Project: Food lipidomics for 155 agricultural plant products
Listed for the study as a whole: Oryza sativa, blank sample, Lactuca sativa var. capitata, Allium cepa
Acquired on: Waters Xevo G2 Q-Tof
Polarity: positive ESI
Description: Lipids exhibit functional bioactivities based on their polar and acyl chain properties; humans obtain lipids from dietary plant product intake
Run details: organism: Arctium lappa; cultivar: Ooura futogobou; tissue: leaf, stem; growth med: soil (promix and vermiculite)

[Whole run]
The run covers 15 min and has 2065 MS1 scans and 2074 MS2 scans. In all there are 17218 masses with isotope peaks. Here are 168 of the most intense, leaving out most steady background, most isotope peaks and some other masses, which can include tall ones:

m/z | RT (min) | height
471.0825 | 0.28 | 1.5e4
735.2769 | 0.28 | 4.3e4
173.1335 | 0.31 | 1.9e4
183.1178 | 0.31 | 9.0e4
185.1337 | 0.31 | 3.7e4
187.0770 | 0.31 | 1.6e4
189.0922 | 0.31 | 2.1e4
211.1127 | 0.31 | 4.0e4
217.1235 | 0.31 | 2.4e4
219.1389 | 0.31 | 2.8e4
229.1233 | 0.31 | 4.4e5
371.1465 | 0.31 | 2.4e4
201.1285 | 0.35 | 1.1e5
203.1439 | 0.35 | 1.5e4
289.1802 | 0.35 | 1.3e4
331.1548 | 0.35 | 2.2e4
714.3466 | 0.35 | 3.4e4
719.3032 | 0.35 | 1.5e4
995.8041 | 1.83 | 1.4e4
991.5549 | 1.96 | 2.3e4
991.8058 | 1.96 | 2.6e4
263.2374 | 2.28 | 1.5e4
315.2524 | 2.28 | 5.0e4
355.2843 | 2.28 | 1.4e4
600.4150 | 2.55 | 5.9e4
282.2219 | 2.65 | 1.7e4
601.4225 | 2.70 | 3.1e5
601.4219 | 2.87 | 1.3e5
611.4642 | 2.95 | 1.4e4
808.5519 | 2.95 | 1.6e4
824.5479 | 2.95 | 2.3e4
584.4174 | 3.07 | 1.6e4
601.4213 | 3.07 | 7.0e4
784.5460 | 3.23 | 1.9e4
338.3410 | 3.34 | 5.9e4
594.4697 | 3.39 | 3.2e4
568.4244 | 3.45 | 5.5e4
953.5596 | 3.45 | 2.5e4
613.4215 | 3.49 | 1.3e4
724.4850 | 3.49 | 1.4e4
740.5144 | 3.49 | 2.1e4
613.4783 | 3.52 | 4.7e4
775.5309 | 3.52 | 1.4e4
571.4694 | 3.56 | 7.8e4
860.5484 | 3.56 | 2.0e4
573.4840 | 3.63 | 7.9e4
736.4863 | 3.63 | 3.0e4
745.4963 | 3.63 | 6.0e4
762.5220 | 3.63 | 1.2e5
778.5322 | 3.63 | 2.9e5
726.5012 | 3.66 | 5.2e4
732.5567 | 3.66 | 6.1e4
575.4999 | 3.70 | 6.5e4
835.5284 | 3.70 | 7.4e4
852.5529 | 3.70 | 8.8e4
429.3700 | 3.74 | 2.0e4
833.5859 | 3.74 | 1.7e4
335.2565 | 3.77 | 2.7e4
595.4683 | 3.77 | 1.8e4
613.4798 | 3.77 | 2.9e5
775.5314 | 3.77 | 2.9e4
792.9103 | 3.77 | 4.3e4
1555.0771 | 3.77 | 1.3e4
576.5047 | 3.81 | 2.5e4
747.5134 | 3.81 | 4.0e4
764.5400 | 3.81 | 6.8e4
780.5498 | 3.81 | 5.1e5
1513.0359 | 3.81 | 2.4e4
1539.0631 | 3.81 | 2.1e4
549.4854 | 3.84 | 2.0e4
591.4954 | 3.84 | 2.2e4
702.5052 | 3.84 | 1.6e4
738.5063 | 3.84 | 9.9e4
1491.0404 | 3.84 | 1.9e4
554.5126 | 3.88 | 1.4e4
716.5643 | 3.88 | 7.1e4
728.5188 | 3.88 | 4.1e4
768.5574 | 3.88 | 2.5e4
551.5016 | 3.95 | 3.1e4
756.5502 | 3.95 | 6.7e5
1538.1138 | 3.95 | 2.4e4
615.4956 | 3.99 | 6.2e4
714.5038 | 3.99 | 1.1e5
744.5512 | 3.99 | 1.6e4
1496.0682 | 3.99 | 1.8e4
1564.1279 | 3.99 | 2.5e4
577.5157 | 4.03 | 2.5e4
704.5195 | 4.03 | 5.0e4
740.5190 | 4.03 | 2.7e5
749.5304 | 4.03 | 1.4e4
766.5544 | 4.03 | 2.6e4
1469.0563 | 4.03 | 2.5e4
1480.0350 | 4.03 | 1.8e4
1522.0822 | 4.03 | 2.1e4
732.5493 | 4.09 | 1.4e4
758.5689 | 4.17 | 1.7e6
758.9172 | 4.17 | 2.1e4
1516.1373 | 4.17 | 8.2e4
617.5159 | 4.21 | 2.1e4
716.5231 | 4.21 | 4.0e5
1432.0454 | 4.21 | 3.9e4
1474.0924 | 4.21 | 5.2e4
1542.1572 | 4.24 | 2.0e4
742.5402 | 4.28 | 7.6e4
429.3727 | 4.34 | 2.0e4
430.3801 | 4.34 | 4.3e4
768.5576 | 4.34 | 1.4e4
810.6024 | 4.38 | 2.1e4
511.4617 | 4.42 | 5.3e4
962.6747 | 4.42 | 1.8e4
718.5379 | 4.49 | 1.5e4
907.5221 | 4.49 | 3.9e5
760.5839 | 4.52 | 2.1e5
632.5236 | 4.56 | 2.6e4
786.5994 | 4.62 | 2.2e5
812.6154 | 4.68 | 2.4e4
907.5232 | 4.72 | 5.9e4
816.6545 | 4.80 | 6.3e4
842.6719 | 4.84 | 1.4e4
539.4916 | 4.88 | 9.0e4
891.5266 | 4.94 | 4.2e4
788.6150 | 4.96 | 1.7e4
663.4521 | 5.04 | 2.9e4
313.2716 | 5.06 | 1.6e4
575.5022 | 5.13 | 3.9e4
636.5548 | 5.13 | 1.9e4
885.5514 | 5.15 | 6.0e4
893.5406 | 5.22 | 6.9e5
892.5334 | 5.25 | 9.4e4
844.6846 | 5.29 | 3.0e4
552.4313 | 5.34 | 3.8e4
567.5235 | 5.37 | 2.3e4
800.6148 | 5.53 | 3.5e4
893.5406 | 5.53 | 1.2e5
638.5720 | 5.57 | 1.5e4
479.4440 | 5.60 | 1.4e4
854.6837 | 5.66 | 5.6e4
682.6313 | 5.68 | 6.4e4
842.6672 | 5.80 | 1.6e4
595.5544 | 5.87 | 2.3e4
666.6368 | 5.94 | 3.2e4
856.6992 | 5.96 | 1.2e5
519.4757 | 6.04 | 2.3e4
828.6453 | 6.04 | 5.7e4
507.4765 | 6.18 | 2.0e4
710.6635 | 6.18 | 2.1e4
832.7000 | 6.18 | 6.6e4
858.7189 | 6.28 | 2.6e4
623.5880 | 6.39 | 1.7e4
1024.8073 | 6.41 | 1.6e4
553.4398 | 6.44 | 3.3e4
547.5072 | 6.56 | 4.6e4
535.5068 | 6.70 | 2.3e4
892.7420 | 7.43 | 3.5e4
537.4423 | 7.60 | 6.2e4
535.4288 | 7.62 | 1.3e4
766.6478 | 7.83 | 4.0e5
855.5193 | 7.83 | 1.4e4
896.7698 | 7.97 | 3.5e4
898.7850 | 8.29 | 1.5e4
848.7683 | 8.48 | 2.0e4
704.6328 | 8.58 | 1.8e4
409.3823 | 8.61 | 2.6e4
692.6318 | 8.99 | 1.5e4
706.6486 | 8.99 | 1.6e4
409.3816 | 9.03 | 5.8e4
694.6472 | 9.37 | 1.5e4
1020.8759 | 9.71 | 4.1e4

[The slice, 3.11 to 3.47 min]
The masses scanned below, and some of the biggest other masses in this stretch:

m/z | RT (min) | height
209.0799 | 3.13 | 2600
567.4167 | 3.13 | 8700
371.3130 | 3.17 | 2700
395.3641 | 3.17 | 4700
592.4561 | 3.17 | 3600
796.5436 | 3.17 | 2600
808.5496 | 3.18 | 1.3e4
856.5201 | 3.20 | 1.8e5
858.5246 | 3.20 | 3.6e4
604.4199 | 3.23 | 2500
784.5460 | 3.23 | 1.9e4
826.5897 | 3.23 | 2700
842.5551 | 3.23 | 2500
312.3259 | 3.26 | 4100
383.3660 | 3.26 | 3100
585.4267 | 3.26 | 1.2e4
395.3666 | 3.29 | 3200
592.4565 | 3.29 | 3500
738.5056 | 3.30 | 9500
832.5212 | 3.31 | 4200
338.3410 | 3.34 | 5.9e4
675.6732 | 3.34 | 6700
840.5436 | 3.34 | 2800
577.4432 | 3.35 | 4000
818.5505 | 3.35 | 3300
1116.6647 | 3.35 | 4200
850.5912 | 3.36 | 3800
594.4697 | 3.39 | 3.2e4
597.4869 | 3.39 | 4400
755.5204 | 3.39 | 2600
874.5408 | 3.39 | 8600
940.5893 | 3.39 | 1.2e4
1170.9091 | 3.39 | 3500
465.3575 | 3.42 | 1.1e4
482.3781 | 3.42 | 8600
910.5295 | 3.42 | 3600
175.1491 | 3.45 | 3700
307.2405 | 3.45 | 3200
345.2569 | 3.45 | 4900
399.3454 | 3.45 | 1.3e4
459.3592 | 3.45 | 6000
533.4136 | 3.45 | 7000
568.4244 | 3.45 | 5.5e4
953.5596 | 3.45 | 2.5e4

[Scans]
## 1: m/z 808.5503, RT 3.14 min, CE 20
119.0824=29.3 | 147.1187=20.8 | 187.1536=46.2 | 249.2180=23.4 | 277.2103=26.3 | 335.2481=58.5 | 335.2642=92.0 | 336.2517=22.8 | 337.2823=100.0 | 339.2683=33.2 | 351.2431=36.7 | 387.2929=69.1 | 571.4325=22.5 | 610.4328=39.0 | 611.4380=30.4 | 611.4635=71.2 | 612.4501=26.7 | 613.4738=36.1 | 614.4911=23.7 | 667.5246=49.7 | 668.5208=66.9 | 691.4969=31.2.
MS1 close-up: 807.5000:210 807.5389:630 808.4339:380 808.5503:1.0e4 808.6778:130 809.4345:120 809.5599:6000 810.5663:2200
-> Tentative composition C45H79NO9P+. This scan alone may not settle the call.

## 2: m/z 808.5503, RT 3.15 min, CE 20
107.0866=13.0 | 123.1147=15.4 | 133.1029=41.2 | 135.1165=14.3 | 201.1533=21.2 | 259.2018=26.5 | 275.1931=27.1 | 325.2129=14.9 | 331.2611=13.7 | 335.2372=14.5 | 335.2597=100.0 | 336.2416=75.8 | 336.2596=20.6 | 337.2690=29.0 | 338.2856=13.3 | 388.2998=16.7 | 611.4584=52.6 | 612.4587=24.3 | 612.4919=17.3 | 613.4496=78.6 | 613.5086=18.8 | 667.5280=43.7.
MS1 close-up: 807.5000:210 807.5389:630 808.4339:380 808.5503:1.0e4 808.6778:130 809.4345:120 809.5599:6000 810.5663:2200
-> A weak lead: PE 40:6;O, C45H78NO9P, [M+H]+. This scan alone may not settle the call.
Fragment ions: 107.0866 C8H11+ | 135.1165 C10H15+ | 325.2129 C15H34O5P+ | 331.2611 C22H35O2+ | 335.2372 C24H31O+ | 335.2597 C21H35O3+ | 338.2856 C24H36N+ | 611.4584 C39H64O3P+

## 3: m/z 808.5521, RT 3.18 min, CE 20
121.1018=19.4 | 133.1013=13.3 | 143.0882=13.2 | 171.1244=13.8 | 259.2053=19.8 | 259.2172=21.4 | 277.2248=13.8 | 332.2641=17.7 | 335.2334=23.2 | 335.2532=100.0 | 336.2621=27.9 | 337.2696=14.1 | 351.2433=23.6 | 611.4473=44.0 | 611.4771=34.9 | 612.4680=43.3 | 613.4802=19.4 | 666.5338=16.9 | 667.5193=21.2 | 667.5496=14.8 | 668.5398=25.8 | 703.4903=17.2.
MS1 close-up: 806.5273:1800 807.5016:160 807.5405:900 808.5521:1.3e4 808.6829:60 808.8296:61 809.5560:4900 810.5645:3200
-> Tentative composition C45H79NO9P+. This scan alone may not settle the call.
Fragment ions: 121.1018 C9H13+ | 133.1013 C10H13+ | 259.2053 C18H27O+ | 335.2334 C17H36O4P+ | 667.5193 C43H72O3P+ | 668.5398 C39H75NO5P+

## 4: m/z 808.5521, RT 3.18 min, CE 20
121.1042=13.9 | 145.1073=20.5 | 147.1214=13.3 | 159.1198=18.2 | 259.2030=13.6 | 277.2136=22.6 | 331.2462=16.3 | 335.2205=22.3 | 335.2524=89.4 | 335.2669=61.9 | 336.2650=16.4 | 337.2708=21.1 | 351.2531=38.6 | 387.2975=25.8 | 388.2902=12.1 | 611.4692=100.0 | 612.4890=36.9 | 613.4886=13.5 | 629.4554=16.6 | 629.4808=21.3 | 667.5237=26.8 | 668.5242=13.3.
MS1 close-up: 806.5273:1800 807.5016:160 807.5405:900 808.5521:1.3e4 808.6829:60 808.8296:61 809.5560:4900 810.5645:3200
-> Tentative composition C45H79NO9P+. This scan alone may not settle the call.
Fragment ions: 331.2462 C18H35O5+ | 335.2205 C20H31O4+ | 336.2650 C17H39NO3P+ | 351.2531 C21H35O4+ | 611.4692 C39H63O5+

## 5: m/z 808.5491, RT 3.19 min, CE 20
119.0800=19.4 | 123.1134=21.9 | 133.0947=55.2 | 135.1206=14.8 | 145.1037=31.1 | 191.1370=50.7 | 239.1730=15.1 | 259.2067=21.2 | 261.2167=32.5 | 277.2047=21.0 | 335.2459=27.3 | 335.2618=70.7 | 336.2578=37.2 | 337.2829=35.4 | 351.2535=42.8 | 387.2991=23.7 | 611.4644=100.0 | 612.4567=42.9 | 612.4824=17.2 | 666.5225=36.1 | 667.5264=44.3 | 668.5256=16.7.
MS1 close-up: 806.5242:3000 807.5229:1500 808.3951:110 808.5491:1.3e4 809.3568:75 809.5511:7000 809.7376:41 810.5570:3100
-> A weak lead: PE 40:6;O, C45H78NO9P, [M+H]+. This scan alone may not settle the call.
Fragment ions: 259.2067 C18H27O+ | 277.2047 C17H27NO2+• | 335.2459 C20H33NO3+• | 335.2618 C24H33N+• | 351.2535 C21H35O4+ | 666.5225 C39H73NO5P+

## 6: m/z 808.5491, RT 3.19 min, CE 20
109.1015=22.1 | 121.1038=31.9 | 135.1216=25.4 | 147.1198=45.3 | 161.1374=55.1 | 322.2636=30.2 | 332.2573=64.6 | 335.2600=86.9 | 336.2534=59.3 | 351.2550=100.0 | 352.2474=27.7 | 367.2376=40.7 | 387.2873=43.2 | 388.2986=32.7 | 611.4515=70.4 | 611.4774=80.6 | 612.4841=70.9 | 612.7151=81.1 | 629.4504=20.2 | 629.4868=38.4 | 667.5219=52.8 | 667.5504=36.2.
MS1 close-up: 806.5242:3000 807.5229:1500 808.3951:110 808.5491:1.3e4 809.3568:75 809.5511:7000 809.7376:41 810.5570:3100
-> Likely the lipid PE 40:6;O (C45H78NO9P, [M+H]+). This scan alone may not settle the call.
Fragment ions: 109.1015 C8H13+ | 332.2573 C21H34NO2+ | 335.2600 C21H35O3+ | 336.2534 C20H34NO3+ | 352.2474 C20H34NO4+ | 367.2376 C21H36O3P+ | 387.2873 C25H39O3+ | 667.5219 C43H72O3P+

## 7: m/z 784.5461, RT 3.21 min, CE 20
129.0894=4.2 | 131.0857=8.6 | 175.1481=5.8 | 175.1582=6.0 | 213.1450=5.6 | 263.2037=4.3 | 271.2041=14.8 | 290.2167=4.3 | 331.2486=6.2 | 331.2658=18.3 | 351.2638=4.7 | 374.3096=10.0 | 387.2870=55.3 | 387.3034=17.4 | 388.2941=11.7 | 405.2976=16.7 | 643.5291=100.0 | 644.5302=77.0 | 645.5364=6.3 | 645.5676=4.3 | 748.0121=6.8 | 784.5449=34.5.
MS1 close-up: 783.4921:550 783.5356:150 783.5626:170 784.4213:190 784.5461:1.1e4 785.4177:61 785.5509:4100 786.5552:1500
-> Likely formula C43H78NO9P ([M+H]+, ion C43H79NO9P+).
Fragment ions: 131.0857 C10H11+ | 175.1481 C13H19+ | 271.2041 C19H27O+ | 331.2486 C18H35O5+ | 351.2638 C18H40O4P+ | 387.2870 C25H39O3+ | 405.2976 C25H41O4+ | 643.5291 C41H71O5+ | 644.5302 C41H73O3P+• | 784.5449 C43H79NO9P+ precursor

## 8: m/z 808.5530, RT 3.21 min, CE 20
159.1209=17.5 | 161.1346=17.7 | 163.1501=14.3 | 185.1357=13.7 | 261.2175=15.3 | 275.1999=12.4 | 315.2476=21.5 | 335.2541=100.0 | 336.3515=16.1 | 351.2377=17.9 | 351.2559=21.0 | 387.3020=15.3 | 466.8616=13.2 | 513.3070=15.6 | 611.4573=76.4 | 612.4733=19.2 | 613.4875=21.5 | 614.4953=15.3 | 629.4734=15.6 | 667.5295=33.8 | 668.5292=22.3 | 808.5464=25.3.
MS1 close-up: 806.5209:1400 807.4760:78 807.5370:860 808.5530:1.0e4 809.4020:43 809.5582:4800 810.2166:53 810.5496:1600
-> Tentative composition C45H79NO9P+. This scan alone may not settle the call.

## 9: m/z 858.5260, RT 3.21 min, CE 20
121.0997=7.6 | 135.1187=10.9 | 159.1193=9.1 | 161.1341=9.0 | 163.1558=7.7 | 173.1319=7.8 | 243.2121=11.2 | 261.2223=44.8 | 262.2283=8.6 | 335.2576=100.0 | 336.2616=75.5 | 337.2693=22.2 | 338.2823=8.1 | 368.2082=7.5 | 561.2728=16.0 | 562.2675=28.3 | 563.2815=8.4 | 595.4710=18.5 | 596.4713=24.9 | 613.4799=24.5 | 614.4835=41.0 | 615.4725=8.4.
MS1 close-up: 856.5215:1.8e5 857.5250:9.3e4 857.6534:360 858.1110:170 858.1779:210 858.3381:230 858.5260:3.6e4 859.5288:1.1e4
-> Low-mass fragments fit 173.1319 C13H17+, 163.1558 C6H19N4O+. No confident formula. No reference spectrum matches.

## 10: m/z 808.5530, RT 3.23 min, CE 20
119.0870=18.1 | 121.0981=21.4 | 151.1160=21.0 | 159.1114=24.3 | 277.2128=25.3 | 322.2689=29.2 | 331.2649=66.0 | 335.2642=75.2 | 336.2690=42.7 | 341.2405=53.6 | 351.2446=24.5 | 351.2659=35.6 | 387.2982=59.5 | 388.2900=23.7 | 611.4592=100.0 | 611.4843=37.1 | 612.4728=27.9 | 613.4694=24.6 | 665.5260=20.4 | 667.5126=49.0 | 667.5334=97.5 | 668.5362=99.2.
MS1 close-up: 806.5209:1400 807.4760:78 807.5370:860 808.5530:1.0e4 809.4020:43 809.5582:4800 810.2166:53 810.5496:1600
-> A weak lead: PE 40:6;O, C45H78NO9P, [M+H]+. This scan alone may not settle the call.
Fragment ions: 331.2649 C22H35O2+ | 336.2690 C24H34N+ | 611.4592 C39H64O3P+ | 665.5260 C40H74O5P+ | 667.5334 C43H71O5+ | 668.5362 C39H75NO5P+

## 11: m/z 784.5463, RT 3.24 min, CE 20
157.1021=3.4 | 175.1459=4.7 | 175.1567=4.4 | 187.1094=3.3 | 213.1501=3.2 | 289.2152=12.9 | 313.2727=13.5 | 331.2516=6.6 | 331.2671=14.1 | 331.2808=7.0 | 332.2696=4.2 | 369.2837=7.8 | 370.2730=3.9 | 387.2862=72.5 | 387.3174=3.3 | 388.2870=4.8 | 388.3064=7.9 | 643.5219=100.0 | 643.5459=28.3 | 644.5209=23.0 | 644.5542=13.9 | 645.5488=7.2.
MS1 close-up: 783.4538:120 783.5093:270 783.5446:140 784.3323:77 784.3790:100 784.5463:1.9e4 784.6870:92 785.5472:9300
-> Likely the lipid PE 38:4;O (C43H78NO9P, [M+H]+).
Fragment ions: 289.2152 C19H29O2+ | 313.2727 C19H37O3+ | 388.3064 C21H42NO5+ | 643.5219 C41H72O3P+ | 645.5488 C41H73O5+

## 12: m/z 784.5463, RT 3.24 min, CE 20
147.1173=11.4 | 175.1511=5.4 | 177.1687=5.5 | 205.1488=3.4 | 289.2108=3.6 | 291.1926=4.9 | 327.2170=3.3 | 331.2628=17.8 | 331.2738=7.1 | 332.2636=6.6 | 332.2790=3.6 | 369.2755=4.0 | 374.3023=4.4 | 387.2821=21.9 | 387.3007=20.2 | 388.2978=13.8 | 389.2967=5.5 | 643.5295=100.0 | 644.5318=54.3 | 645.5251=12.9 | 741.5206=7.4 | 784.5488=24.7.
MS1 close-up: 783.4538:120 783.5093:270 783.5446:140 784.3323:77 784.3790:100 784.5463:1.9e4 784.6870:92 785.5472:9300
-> Likely the lipid PE 38:4;O (C43H78NO9P, [M+H]+).
Fragment ions: 147.1173 C11H15+ | 331.2628 C22H35O2+ | 387.3007 C22H44O3P+ | 643.5295 C41H71O5+ | 644.5318 C41H73O3P+• | 784.5488 C43H79NO9P+ precursor

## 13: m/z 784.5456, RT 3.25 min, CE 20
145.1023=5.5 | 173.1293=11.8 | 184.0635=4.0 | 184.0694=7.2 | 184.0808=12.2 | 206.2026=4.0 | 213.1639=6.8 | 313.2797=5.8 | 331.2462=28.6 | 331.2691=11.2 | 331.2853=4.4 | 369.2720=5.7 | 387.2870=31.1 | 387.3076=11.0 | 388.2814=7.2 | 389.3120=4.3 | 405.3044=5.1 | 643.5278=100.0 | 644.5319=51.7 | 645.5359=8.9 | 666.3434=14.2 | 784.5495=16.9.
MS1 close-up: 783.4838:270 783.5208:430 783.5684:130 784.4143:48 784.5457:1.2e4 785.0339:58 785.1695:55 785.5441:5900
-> Tentative composition C43H79NO9P+.
Fragment ions: 184.0808 C5H14NO6+ | 213.1639 C16H21+ | 331.2462 C18H35O5+ | 331.2853 C19H39O4+ | 387.2870 C25H39O3+ | 643.5278 C41H71O5+ | 644.5319 C41H73O3P+• | 784.5495 C43H79NO9P+ precursor

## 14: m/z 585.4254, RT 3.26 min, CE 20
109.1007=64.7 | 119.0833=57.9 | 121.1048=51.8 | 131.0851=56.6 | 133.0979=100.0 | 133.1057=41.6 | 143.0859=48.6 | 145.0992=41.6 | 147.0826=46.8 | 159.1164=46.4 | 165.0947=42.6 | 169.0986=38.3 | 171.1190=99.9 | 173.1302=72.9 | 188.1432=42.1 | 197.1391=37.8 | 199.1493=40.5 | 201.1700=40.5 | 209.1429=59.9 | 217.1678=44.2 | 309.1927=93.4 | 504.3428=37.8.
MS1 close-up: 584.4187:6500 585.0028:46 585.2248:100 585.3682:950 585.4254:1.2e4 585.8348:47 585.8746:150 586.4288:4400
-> The ion is C40H57O3+. This scan alone may not settle the call. Some main peaks are unassigned, so the spectrum may be mixed.

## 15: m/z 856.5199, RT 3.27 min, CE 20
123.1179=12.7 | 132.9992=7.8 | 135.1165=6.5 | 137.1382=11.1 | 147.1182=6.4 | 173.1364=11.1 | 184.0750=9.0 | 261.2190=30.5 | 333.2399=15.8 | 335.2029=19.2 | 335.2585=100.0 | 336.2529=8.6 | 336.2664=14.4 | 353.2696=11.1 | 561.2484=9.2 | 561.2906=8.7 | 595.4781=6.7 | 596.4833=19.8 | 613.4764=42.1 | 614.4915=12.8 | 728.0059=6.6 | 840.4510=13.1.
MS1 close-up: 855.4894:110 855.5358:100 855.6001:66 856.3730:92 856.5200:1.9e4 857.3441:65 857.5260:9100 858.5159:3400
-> Low-mass fragments fit 135.1165 C10H15+, 123.1179 C9H15+. No confident formula. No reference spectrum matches.

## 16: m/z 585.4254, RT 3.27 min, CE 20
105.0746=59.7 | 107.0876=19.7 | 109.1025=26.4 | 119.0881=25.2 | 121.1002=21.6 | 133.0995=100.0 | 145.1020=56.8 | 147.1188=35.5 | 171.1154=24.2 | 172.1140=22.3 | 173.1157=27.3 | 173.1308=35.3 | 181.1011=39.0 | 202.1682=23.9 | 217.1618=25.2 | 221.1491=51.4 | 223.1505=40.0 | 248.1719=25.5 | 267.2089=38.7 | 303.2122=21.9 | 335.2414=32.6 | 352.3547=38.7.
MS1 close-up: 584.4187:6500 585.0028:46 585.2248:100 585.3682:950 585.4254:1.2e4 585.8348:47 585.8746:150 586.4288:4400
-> The ion is C40H57O3+. This scan alone may not settle the call. Some main peaks are unassigned, so the spectrum may be mixed.

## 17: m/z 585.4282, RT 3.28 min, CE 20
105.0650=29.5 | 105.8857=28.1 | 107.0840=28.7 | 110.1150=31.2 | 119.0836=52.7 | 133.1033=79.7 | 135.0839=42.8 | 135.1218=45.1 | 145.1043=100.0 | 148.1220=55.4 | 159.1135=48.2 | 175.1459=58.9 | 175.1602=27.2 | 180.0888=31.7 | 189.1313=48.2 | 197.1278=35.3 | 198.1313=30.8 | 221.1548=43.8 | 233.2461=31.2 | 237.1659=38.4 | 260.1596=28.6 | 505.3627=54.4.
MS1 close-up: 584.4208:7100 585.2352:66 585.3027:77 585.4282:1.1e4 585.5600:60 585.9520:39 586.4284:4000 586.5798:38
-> The ion is C40H57O3+. This scan alone may not settle the call. Some main peaks are unassigned, so the spectrum may be mixed.

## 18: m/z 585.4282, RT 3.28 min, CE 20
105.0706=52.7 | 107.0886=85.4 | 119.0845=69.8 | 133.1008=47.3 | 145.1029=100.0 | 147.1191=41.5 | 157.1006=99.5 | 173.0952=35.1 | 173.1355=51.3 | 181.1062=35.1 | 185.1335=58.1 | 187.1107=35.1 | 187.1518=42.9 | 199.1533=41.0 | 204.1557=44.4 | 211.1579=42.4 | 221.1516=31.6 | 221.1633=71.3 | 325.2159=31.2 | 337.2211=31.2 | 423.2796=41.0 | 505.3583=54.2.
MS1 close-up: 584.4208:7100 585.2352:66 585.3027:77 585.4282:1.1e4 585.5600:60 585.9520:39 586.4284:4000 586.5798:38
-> The ion is C40H57O3+. This scan alone may not settle the call. Some main peaks are unassigned, so the spectrum may be mixed.

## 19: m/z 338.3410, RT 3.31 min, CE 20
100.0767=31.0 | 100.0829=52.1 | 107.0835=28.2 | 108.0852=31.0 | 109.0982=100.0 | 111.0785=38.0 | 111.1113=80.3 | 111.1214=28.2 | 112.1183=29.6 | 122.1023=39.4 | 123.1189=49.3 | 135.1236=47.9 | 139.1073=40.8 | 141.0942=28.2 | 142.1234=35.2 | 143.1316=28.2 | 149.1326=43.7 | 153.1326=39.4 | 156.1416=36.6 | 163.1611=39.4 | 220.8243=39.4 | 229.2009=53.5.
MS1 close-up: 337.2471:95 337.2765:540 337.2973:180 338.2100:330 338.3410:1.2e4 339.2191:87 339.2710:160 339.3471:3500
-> The ion is C22H44NO+. This scan alone may not settle the call. Some main peaks are unassigned, so the spectrum may be mixed.

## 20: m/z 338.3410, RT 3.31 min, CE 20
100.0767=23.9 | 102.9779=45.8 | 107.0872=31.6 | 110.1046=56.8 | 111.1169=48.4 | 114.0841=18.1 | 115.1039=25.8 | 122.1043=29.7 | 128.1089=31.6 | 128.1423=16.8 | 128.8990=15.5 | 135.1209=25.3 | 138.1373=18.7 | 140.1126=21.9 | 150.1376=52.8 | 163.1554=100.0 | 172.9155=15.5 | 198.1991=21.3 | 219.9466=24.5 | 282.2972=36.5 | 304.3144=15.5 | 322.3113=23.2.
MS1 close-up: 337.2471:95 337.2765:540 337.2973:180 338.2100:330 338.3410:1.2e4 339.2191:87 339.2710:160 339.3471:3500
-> The ion is C22H44NO+. This scan alone may not settle the call. Some main peaks are unassigned, so the spectrum may be mixed.

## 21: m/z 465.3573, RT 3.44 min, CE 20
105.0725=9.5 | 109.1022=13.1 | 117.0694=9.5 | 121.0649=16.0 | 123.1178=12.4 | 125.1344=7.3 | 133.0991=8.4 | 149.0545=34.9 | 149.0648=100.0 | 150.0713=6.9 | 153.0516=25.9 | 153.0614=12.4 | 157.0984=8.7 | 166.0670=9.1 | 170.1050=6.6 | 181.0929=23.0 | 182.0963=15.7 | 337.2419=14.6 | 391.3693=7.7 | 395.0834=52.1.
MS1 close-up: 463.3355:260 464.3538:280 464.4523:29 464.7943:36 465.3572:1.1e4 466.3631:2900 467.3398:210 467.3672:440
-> Low-mass fragments fit 123.1178 C9H15+, 117.0694 C9H9+, 109.1022 C8H13+. No confident formula. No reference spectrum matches.

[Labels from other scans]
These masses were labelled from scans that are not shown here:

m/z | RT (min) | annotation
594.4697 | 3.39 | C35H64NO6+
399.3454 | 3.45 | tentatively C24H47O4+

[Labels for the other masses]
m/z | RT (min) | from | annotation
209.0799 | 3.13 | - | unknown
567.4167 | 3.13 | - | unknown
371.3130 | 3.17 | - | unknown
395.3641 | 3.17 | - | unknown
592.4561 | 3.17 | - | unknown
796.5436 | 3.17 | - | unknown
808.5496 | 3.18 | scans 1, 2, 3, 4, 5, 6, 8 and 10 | likely PE 40:6;O, C45H78NO9P [M+H]+
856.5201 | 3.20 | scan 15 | unknown
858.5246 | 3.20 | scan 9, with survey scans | probably an isotope peak of 856.5201
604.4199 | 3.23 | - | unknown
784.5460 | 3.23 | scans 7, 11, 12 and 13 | likely PE 38:4;O, C43H78NO9P [M+H]+
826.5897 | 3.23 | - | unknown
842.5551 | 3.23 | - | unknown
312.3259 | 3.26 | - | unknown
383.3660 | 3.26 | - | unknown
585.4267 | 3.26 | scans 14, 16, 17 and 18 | probably C40H57O3+ (the spectrum may be mixed)
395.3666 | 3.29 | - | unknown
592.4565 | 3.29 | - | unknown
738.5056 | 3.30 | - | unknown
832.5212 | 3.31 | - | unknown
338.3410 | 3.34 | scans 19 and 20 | probably C22H44NO+ (the spectrum may be mixed)
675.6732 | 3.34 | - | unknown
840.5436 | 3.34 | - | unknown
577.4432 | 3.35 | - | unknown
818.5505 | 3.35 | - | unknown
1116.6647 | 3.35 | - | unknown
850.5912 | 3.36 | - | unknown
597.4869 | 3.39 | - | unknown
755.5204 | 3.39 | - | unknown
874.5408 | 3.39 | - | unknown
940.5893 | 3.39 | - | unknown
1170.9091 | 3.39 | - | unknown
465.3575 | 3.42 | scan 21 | unknown
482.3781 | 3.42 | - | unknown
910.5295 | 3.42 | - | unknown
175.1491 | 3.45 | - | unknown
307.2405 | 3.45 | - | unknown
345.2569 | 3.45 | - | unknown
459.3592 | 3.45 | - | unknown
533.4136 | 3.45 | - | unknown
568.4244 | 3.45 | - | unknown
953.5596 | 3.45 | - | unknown